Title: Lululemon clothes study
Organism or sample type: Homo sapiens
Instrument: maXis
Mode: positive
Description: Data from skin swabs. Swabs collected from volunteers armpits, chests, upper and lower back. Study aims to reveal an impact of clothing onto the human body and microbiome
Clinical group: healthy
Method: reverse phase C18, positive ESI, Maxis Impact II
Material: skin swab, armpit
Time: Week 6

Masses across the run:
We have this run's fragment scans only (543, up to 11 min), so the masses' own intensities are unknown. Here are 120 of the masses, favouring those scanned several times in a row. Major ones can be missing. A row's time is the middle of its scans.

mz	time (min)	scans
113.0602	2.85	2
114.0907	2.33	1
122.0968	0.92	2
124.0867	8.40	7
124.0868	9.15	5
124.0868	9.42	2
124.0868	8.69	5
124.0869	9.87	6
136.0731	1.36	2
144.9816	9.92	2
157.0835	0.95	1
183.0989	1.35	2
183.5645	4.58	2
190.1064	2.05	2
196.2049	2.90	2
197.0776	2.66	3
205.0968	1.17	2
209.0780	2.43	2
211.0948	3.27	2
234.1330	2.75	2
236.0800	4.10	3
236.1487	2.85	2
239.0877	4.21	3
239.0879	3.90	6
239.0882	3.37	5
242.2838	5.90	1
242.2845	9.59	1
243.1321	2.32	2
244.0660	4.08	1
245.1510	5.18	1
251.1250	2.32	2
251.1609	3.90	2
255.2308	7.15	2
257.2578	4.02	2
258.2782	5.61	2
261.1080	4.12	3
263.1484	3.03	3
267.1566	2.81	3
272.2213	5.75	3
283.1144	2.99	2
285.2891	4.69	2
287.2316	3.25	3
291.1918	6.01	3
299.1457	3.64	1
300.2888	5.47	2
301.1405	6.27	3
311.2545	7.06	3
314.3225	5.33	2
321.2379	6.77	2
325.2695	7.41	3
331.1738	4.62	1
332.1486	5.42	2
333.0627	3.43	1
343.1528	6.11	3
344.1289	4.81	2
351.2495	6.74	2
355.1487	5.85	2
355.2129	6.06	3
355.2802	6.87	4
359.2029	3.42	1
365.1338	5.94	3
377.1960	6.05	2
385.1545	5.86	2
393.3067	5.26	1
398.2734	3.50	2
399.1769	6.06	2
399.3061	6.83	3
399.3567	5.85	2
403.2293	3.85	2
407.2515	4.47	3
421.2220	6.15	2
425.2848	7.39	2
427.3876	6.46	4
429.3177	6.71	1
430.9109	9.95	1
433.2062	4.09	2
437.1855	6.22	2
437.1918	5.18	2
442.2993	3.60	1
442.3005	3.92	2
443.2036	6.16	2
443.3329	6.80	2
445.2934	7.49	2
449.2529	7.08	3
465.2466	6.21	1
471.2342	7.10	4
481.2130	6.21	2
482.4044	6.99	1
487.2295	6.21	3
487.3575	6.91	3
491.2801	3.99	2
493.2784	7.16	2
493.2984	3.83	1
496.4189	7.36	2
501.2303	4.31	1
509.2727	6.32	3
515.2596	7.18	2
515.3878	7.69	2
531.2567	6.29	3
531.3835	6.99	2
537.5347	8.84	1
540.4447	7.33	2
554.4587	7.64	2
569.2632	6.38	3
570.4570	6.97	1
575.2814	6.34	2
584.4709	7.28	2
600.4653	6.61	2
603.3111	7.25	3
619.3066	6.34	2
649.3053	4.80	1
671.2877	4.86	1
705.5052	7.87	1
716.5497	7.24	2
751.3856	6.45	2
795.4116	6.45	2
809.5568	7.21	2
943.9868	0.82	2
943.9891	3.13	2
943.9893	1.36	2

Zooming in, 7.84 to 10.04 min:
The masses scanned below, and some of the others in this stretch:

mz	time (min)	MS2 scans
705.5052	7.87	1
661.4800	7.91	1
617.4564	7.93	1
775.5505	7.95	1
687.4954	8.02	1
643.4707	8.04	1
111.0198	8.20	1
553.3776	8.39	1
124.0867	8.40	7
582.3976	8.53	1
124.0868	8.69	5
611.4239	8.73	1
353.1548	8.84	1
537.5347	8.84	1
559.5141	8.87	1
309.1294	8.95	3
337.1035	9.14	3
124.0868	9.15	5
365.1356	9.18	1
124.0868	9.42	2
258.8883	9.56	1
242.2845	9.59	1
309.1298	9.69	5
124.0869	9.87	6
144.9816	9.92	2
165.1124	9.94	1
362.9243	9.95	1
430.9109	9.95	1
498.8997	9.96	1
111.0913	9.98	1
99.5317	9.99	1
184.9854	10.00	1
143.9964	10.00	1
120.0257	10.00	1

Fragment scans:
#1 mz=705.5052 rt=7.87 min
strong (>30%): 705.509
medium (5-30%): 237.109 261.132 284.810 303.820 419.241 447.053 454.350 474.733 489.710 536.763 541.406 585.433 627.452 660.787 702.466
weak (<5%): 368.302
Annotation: Best ion formula, uncertain: C36H74NaO11+. This ion alone may not settle the call.

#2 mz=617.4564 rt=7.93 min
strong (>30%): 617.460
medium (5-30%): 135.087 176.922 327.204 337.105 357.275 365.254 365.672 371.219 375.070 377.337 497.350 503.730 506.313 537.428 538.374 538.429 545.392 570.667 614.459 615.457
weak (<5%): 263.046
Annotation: Best ion formula, uncertain: C32H66NaO9+. This ion alone may not settle the call.

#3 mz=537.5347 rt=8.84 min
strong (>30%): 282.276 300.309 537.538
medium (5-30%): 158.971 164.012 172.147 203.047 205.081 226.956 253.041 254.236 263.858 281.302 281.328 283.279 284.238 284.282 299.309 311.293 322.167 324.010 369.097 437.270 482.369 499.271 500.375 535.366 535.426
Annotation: Composition C34H69N2O2+; not identified further. This scan alone may not settle the call. Much of the strong signal is not assigned to this ion.

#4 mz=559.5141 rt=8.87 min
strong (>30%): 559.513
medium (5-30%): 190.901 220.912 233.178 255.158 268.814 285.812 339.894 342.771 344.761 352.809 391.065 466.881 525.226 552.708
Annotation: Best ion formula, uncertain: C34H68N2NaO2+. This ion alone may not settle the call.

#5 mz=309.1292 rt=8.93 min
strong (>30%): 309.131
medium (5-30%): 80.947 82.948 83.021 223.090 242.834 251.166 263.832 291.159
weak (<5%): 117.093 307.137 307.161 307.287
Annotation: Best ion formula, uncertain: C14H22NaO6+. This ion alone may not settle the call.

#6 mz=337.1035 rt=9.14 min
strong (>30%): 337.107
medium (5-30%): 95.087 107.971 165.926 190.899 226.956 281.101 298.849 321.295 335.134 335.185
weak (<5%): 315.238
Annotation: Best ion formula, uncertain: C18H18NaO5+. This ion alone may not settle the call.

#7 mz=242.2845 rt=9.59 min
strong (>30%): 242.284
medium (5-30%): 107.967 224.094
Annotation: Composition C16H36N+; not identified further. This scan alone may not settle the call.

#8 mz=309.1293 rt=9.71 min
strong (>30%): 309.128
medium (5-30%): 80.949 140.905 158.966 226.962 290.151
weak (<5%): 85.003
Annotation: Best ion formula, uncertain: C14H22NaO6+. This ion alone may not settle the call.

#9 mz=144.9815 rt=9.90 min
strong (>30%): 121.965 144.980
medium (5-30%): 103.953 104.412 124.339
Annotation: Best ion formula, uncertain: C5H2N2NaS+. This scan alone may not settle the call. Much of the strong signal is not assigned to this ion.

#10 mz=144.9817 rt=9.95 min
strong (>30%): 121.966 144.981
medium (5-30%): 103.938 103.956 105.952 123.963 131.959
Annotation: Likely inorganic or metal-containing ion.

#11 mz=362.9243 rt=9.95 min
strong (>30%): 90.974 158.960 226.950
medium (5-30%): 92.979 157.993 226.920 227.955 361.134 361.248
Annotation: Likely salt cluster ion.

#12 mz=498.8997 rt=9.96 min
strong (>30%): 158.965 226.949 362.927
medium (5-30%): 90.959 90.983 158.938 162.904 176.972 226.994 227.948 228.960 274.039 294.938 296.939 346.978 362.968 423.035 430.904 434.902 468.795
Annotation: Likely salt cluster ion. This scan alone may not settle the call.

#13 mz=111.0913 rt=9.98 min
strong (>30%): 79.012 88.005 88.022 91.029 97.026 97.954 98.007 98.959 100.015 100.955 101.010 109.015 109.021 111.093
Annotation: Best ion formula, uncertain: C6H11N2+. This scan alone may not settle the call. Much of the strong signal is not assigned to this ion.

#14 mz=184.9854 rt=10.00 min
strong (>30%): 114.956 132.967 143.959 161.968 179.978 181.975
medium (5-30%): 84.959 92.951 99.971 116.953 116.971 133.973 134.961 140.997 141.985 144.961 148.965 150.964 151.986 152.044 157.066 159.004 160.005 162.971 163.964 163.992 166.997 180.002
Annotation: Likely inorganic or metal-containing ion. This scan alone may not settle the call.

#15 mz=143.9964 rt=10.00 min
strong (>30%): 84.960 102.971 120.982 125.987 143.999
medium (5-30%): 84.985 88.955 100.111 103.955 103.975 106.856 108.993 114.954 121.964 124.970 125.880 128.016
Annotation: Likely inorganic or metal-containing ion.

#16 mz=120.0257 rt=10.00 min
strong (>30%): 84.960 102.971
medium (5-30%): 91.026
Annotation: Likely inorganic or metal-containing ion. This scan alone may not settle the call.

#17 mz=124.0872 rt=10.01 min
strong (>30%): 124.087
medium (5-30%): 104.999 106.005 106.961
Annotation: Best ion formula, uncertain: C6H10N3+. This scan alone may not settle the call.

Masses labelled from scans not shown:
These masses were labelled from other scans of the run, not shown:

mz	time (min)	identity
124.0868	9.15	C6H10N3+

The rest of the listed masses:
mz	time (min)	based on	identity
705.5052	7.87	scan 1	tentatively C36H74NaO11+
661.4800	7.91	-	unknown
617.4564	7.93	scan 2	tentatively C32H66NaO9+
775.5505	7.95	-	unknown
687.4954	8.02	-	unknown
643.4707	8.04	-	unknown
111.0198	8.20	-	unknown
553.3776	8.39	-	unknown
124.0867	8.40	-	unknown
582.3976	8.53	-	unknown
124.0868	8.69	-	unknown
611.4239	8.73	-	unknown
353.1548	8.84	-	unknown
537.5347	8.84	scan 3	probably C34H69N2O2+ (the spectrum may be mixed)
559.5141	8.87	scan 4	tentatively C34H68N2NaO2+
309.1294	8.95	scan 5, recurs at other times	tentatively C14H22NaO6+ (perhaps background, or a peak's tail)
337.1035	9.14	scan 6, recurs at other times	tentatively C18H18NaO5+ (perhaps background, or a peak's tail)
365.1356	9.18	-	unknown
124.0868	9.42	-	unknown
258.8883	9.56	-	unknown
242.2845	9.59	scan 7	probably C16H36N+
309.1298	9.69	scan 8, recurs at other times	tentatively C14H22NaO6+ (perhaps background, or a peak's tail)
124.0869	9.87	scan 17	tentatively C6H10N3+
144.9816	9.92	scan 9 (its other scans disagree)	tentatively C5H2N2NaS+ (the spectrum may be mixed)
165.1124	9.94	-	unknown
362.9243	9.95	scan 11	probably a salt cluster ion
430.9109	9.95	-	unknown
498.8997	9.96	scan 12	probably a salt cluster ion
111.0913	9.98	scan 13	tentatively C6H11N2+ (the spectrum may be mixed)
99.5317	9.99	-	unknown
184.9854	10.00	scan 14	probably an inorganic or metal-containing ion
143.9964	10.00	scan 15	probably an inorganic or metal-containing ion
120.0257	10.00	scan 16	probably an inorganic or metal-containing ion